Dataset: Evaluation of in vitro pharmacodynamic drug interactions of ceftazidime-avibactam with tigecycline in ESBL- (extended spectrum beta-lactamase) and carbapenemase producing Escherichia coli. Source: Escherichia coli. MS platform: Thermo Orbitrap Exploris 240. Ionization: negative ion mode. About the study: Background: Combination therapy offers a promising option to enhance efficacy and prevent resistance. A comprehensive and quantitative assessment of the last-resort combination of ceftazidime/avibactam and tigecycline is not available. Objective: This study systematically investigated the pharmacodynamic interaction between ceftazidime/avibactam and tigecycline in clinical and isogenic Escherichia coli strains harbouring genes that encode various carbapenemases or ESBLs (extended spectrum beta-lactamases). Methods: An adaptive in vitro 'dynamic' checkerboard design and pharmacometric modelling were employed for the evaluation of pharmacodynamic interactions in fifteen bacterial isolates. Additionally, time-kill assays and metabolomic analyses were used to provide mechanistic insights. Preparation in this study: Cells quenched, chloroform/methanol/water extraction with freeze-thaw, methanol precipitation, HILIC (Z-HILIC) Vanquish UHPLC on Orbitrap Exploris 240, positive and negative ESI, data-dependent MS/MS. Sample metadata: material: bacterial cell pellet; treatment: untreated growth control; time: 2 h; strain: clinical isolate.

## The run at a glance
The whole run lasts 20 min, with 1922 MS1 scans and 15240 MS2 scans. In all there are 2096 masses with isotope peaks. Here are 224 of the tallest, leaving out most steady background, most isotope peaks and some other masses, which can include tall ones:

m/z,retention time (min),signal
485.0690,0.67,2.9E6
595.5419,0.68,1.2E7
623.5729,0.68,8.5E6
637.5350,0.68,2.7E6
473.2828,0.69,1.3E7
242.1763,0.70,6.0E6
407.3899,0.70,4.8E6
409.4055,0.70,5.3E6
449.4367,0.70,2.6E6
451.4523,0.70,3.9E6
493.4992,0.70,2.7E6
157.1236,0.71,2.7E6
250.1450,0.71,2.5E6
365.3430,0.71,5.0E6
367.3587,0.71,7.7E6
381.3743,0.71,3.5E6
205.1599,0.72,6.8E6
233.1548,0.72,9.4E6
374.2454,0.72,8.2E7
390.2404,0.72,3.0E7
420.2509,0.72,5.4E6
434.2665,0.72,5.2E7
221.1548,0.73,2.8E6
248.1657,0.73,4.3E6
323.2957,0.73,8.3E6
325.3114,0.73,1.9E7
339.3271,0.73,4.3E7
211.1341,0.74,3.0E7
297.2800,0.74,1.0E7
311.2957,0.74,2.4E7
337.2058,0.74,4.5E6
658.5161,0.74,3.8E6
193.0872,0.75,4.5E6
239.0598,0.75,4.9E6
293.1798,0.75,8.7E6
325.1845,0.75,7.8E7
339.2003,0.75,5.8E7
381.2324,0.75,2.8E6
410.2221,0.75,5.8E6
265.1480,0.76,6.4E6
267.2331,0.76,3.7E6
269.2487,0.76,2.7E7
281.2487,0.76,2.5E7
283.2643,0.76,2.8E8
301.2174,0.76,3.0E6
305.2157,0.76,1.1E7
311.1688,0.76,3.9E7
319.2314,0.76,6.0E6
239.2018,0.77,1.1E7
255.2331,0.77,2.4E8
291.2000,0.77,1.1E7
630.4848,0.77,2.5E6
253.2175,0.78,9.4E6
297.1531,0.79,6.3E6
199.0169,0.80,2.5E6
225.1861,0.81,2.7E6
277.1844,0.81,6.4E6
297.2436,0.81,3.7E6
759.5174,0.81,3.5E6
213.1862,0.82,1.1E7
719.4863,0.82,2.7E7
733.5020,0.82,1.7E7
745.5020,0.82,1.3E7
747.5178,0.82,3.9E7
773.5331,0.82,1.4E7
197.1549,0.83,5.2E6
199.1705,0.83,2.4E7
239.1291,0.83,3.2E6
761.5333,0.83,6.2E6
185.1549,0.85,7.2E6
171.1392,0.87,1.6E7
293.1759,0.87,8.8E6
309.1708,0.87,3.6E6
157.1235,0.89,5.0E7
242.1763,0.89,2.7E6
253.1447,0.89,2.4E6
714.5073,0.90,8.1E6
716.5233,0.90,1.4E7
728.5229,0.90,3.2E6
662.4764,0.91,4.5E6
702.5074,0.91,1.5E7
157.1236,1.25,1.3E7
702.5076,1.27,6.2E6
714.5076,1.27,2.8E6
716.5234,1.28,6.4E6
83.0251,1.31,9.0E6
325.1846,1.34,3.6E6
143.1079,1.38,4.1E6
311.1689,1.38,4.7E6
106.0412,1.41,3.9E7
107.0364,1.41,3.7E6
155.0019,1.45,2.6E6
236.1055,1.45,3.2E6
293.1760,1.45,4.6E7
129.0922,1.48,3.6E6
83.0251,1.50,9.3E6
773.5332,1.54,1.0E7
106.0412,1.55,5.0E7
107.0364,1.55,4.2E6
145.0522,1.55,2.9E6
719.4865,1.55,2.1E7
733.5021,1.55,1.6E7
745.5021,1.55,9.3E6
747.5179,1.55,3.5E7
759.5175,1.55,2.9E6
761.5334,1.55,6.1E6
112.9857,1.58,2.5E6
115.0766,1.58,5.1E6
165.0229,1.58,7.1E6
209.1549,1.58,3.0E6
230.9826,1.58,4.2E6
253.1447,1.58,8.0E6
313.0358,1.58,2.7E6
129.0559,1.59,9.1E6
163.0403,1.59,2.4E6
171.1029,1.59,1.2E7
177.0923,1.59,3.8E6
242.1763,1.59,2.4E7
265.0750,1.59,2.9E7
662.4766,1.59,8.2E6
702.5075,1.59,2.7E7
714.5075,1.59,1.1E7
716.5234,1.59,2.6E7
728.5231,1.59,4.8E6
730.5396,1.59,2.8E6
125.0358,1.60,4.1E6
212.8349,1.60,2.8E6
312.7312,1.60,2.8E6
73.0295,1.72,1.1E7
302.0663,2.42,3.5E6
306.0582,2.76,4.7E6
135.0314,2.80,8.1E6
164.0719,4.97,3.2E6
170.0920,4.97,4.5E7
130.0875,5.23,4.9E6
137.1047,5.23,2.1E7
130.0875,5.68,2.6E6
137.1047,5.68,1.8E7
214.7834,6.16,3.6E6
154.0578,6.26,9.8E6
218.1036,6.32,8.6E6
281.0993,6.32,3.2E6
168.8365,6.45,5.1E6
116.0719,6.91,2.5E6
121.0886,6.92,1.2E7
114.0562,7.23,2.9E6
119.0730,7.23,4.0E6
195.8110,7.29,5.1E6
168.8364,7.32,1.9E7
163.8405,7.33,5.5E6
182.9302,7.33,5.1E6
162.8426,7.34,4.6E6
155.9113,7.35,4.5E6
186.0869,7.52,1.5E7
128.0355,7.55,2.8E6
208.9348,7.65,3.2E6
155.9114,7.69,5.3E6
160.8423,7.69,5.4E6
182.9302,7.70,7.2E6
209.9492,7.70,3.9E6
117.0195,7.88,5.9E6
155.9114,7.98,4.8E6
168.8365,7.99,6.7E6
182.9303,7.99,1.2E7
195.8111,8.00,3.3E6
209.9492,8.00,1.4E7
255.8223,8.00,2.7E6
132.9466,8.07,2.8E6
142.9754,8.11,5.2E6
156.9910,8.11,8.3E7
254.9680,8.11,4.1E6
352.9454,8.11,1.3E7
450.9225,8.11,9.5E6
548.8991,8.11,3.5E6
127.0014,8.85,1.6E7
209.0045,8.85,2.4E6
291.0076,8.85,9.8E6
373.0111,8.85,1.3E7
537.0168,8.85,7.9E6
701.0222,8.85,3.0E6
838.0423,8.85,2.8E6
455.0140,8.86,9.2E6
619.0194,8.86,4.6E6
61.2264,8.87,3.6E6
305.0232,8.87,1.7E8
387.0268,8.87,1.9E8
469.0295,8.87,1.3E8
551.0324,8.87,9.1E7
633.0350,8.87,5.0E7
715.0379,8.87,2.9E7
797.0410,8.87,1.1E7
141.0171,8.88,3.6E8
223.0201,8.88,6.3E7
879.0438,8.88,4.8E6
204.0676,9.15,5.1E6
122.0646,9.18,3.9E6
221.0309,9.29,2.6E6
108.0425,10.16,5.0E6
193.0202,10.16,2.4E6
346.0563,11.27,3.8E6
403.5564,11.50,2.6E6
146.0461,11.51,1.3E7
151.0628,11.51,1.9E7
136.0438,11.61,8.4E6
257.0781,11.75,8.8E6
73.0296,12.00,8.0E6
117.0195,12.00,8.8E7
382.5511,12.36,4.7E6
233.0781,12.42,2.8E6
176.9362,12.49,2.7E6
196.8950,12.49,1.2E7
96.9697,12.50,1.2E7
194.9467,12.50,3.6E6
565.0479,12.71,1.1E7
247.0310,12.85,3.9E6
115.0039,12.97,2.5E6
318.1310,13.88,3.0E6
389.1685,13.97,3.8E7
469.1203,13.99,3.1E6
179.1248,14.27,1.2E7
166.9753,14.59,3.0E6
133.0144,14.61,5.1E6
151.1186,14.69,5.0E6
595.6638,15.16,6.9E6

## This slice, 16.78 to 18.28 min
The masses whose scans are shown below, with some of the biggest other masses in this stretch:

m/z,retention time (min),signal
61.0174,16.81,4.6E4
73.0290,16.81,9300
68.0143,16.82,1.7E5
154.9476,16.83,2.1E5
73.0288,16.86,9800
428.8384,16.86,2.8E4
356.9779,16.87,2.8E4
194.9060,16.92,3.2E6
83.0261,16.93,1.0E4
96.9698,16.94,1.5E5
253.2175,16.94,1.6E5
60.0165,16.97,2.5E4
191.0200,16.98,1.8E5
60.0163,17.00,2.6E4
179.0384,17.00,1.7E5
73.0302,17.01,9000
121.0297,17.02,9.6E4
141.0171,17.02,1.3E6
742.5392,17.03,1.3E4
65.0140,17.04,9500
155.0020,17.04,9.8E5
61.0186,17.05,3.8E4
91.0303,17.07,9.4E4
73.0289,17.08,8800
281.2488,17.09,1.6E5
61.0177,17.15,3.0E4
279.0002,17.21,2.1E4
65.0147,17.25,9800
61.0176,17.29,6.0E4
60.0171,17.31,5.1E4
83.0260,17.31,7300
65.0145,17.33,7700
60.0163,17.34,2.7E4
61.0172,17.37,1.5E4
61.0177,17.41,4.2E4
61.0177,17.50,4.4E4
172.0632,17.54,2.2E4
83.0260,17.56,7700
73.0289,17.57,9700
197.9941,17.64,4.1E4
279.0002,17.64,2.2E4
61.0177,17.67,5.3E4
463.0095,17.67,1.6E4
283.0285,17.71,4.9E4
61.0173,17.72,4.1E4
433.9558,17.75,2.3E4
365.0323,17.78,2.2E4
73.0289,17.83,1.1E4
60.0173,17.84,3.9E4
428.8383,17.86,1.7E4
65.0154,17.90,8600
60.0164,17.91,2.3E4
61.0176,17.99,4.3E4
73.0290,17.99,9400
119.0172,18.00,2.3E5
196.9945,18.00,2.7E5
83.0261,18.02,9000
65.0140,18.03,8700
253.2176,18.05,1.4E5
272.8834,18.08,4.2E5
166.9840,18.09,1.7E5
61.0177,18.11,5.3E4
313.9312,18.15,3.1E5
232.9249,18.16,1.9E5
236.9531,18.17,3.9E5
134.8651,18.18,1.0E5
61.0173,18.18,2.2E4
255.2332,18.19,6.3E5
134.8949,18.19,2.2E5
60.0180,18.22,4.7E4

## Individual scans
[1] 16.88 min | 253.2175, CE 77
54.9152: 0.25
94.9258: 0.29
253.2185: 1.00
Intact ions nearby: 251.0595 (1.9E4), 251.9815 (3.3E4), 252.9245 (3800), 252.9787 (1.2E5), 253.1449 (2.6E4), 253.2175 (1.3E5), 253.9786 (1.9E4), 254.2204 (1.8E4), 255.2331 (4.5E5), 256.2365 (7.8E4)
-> Ion formula C16H29O2-; adduct and structure open. This scan alone may not settle the call. The spectrum may be mixed.

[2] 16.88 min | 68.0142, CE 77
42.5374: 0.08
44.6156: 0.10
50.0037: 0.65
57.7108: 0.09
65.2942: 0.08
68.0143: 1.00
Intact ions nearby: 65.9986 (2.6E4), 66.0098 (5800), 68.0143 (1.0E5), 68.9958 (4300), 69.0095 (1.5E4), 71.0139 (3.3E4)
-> Losses from the precursor: H2O to 50.0037. Ion C3H2NO-, likely [M-H]- of C3H3NO; structure open. This scan alone may not settle the call.

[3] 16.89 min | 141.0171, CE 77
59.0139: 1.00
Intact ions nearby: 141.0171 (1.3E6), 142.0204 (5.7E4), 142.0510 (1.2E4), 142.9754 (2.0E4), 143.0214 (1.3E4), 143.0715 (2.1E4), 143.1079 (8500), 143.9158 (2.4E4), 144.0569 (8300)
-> Ion formula probably C4H6NaO4-. Another ion of the same compound would help confirm this.

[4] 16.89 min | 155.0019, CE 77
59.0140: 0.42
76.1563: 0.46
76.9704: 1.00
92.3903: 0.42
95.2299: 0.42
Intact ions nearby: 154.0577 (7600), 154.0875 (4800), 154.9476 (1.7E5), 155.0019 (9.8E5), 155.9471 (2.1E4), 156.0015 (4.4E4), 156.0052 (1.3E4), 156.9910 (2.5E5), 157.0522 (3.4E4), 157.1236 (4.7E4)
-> Assigned product ions: 76.9704 CHO2S-, 59.0140 C2H3O2-. Ion formula probably C3H7O5S-.
Possible structures (probability):
  0.06 LLQ, O=S(=O)(O)CC(O)CO as [M-H]-
  0.04 methyl hydroxymethanesulfinate, COS(=O)CO as [M+HCOO]-
  0.04 1,2,3-trihydroxypropane-1-sulfinic acid, O=S(O)C(O)C(O)CO as [M-H]-
  0.86 other

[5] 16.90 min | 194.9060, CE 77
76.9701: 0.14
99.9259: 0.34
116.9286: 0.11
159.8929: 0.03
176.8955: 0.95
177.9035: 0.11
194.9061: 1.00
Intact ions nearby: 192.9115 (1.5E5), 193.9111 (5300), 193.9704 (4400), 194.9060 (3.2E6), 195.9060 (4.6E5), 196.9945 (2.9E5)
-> Reads as inorganic or metal-containing ion.

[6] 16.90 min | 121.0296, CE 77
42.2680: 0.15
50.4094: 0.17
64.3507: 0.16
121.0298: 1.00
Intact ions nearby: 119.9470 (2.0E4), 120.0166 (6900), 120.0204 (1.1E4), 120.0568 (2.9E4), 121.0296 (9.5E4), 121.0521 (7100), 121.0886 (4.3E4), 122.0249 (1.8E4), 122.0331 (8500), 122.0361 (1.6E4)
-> Ion formula C7H5O2-; adduct and structure open. This scan alone may not settle the call.

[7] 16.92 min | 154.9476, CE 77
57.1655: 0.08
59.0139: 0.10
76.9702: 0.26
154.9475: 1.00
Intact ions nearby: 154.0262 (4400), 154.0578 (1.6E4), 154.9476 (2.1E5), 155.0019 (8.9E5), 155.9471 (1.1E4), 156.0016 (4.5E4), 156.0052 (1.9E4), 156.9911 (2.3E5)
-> Ion formula C2H3O4S2-; adduct and structure open. This scan alone may not settle the call. The spectrum may be mixed.

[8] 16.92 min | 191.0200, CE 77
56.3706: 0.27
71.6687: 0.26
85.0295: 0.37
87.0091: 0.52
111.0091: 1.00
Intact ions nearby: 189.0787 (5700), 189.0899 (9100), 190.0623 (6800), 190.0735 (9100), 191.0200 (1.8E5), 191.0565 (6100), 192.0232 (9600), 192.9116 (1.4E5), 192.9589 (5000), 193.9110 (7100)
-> Assigned product ions: 111.0091 C5H3O3-, 87.0091 C3H3O3-, 85.0295 C4H5O2-. [M-H]- of C6H8O7; best candidate, uncertain: Citric acid, O=C(O)CC(O)(CC(=O)O)C(=O)O. Likely class: Carboxylic acids and derivatives.
Possible structures for C6H8O7 [M-H]- (probability):
  0.53 Citric acid, O=C(O)CC(O)(CC(=O)O)C(=O)O
  0.47 other

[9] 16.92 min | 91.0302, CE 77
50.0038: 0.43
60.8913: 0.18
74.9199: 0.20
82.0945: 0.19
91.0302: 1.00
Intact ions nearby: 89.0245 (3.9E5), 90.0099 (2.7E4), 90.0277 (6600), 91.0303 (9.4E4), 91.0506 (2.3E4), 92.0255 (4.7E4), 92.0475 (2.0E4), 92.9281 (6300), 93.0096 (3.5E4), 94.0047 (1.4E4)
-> Ion C5H3N2-, likely [M-H]- of C5H4N2; structure open.

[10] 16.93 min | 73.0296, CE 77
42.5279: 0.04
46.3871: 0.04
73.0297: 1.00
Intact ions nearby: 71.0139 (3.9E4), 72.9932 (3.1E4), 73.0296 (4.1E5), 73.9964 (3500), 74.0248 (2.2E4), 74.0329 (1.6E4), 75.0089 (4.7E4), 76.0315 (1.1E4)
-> Ion formula C3H5O2-; adduct and structure open. This scan alone may not settle the call.

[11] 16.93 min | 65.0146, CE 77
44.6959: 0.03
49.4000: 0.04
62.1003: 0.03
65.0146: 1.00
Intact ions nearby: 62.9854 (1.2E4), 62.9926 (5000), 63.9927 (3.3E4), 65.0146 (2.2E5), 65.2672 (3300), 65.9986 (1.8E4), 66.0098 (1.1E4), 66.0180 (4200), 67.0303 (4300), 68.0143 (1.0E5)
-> Ion formula C3HN2-; adduct and structure open. This scan alone may not settle the call.

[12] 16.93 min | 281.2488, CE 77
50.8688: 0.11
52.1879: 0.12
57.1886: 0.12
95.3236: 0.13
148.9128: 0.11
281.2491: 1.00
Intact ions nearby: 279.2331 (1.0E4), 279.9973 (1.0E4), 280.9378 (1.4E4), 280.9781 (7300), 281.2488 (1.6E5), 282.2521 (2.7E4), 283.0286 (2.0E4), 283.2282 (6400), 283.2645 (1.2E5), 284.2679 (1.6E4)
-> Ion formula C18H33O2-; adduct and structure open. This scan alone may not settle the call.

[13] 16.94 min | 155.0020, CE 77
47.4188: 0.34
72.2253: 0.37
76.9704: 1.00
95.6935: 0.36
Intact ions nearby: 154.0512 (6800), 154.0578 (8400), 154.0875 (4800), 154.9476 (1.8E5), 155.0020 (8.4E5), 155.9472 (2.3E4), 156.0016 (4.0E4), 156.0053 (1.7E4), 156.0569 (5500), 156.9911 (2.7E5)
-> Ion formula probably C3H7O5S-. This scan alone may not settle the call.

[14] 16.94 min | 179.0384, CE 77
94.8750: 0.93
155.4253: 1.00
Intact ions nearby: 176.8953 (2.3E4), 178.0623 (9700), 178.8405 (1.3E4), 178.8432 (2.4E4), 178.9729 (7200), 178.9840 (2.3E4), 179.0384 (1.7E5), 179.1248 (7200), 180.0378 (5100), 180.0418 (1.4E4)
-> Ion formula C6H11O4S-; adduct and structure open. This scan alone may not settle the call. Some main peaks are unassigned, so the spectrum may be mixed.

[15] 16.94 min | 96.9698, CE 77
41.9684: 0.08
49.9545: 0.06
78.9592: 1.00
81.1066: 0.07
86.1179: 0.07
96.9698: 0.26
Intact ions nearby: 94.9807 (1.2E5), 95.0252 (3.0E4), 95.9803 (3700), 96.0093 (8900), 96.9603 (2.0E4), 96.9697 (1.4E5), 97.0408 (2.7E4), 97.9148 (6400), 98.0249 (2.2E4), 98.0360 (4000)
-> Losses from the precursor: H2O to 78.9592. Ion formula probably CH2ClO3-. This scan alone may not settle the call.
Possible structures for CH3ClO3 [M-H]- (probability):
  0.23 chloromethanetriol, OC(O)(O)Cl
  0.77 other

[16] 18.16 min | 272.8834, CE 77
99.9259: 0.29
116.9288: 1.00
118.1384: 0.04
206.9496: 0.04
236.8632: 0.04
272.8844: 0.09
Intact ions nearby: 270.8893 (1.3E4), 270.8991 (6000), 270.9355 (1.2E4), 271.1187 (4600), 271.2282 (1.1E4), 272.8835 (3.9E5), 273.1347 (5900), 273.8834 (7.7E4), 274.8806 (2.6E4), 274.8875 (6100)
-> Reads as inorganic or metal-containing ion. This scan alone may not settle the call.

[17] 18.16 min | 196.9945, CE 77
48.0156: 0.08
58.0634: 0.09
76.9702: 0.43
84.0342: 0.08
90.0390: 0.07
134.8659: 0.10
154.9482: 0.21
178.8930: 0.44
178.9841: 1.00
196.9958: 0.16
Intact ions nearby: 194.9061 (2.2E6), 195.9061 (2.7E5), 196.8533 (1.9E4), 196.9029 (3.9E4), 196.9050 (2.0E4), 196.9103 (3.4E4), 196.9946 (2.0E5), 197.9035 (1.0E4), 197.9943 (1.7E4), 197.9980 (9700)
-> Reads as inorganic or metal-containing ion.

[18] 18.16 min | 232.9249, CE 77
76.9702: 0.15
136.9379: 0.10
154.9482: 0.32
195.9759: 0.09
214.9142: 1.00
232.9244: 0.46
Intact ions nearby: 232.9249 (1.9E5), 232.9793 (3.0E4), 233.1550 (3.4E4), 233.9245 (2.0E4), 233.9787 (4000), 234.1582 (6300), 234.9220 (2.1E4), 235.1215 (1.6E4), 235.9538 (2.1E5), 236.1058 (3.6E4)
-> Reads as inorganic or metal-containing ion.

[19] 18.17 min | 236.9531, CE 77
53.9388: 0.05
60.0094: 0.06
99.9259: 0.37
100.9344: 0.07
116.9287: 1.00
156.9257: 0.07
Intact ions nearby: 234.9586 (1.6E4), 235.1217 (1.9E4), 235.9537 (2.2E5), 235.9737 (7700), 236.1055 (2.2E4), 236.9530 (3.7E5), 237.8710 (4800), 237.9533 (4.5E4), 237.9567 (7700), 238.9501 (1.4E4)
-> Reads as inorganic or metal-containing ion. This scan alone may not settle the call.

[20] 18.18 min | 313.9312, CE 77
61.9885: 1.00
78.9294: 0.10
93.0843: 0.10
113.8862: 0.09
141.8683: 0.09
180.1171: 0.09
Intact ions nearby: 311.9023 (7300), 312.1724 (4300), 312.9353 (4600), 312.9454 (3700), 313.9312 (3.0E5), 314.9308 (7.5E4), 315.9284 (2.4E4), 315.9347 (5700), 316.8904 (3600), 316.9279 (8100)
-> Reads as inorganic or metal-containing ion. This scan alone may not settle the call.

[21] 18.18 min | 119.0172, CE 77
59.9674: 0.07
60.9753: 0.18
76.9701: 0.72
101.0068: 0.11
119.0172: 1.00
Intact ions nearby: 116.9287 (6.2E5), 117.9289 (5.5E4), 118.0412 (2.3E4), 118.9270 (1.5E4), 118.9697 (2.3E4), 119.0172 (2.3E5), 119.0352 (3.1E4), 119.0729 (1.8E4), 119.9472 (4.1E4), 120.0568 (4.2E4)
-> Losses from the precursor: H2O to 101.0068, C3H6 to 76.9701. Ion formula probably C4H7O2S-. Likely class: Sulfonyls.

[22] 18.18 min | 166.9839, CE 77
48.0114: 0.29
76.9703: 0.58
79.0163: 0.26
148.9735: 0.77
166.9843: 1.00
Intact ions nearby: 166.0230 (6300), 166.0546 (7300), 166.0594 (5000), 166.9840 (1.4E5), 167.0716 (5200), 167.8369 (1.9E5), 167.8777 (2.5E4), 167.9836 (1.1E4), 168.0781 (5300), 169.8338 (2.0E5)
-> Losses from the precursor: H2O to 148.9735. Ion formula probably C4H7O3S2-. This scan alone may not settle the call.
Possible structures for C4H8O3S2 [M-H]- (probability):
  0.05 2,3-bis(sulfanyl)oxolane-2,4-diol, OC1COC(O)(S)C1S
  0.04 CSS(=O)(=O)C=CCO (in silico)
  0.03 2-hydroxy-2-(2-sulfanylethylsulfanyl)acetic acid, O=C(O)C(O)SCCS
  0.88 other

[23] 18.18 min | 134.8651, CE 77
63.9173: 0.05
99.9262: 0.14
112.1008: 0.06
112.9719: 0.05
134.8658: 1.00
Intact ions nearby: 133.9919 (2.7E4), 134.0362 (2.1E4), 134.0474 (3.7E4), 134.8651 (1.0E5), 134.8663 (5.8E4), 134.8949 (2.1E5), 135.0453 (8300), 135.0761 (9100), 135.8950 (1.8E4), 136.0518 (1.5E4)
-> Reads as inorganic or metal-containing ion. The spectrum may be mixed.

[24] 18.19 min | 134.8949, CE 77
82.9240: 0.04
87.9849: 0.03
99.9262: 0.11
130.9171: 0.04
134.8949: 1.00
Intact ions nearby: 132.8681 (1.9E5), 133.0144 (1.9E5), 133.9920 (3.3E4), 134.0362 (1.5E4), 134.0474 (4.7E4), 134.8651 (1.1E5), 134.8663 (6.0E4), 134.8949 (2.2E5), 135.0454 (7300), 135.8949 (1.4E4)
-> Reads as inorganic or metal-containing ion.

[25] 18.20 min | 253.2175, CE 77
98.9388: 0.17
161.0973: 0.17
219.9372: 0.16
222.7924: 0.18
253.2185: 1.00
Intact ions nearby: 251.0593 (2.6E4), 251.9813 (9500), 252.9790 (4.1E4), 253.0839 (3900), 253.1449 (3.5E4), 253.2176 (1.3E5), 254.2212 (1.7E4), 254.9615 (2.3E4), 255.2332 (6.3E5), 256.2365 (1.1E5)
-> Ion formula C16H29O2-; adduct and structure open.

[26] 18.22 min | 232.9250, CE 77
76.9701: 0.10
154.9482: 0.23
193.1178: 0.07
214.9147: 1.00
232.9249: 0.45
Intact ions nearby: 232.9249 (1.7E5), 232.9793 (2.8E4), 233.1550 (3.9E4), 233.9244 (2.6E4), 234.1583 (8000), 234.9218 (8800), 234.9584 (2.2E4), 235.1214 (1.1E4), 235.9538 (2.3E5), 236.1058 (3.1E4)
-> Reads as inorganic or metal-containing ion.

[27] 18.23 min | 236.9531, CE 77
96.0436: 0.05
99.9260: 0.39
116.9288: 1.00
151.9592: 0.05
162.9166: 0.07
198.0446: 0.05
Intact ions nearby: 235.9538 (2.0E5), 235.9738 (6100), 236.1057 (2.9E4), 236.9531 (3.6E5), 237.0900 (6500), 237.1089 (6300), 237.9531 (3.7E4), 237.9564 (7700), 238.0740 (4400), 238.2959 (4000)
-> Reads as inorganic or metal-containing ion. This scan alone may not settle the call.

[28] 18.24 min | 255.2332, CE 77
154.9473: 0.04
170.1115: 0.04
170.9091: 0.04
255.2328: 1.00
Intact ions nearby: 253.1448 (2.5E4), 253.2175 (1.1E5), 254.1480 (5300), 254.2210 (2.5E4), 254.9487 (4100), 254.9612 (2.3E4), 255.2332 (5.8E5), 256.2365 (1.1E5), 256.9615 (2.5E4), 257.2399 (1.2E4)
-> Ion formula C16H31O2-; adduct and structure open.

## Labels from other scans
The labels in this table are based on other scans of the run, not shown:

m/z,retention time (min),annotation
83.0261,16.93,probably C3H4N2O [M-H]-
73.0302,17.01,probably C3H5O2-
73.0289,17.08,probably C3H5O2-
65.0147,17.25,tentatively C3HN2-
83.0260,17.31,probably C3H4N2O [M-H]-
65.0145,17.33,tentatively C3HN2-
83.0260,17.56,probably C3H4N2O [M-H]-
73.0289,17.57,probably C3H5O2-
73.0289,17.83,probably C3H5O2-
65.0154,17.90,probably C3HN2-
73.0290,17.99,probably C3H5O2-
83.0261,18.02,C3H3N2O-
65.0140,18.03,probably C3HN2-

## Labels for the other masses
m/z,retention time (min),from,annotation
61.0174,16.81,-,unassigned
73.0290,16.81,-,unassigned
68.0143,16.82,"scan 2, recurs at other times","probably C3H3NO [M-H]- (perhaps background, or a peak's tail)"
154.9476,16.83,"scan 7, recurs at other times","probably C2H3O4S2- (the spectrum may be mixed) (perhaps background, or a peak's tail)"
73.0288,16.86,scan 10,probably C3H5O2-
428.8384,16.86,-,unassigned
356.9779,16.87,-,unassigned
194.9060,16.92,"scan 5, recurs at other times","probably an inorganic or metal-containing ion (perhaps background, or a peak's tail)"
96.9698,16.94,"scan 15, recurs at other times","tentatively CH2ClO3- (perhaps background, or a peak's tail)"
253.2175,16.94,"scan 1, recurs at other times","probably C16H29O2- (the spectrum may be mixed) (perhaps background, or a peak's tail)"
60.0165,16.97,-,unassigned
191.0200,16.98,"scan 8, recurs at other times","tentatively Citric acid, C6H8O7 [M-H]- (perhaps background, or a peak's tail)"
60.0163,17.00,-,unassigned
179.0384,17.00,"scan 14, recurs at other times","probably C6H11O4S- (the spectrum may be mixed) (perhaps background, or a peak's tail)"
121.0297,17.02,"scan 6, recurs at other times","probably C7H5O2- (perhaps background, or a peak's tail)"
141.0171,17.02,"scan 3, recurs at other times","tentatively C4H6NaO4- (perhaps background, or a peak's tail)"
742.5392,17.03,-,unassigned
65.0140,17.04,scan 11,probably C3HN2-
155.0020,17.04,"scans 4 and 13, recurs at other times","tentatively C3H7O5S- (perhaps background, or a peak's tail)"
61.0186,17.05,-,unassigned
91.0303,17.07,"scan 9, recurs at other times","probably C5H4N2 [M-H]- (perhaps background, or a peak's tail)"
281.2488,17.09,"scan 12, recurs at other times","probably C18H33O2- (perhaps background, or a peak's tail)"
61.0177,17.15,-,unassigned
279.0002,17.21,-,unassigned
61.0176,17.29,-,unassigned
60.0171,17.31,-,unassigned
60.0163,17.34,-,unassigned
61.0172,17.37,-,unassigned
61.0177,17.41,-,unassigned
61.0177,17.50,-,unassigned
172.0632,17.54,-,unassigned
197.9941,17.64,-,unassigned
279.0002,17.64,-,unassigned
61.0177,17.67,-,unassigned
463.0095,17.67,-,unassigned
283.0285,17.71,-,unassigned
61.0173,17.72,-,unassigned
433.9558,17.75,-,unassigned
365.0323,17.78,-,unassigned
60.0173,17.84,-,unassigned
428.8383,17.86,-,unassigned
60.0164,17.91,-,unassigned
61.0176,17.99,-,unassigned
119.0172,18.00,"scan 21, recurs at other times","tentatively C4H7O2S- (perhaps background, or a peak's tail)"
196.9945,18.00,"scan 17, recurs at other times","probably an inorganic or metal-containing ion (perhaps background, or a peak's tail)"
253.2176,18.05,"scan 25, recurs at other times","probably C16H29O2- (perhaps background, or a peak's tail)"
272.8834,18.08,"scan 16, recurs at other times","probably an inorganic or metal-containing ion (perhaps background, or a peak's tail)"
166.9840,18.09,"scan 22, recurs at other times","tentatively C4H7O3S2- (perhaps background, or a peak's tail)"
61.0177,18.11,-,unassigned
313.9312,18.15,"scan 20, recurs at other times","probably an inorganic or metal-containing ion (perhaps background, or a peak's tail)"
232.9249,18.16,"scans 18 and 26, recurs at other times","probably an inorganic or metal-containing ion (perhaps background, or a peak's tail)"
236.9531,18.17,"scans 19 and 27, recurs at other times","probably an inorganic or metal-containing ion (perhaps background, or a peak's tail)"
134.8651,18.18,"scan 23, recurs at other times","probably an inorganic or metal-containing ion (perhaps background, or a peak's tail)"
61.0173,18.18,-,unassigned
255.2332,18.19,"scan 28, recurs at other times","probably C16H31O2- (perhaps background, or a peak's tail)"
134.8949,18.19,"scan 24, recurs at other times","probably an inorganic or metal-containing ion (perhaps background, or a peak's tail)"
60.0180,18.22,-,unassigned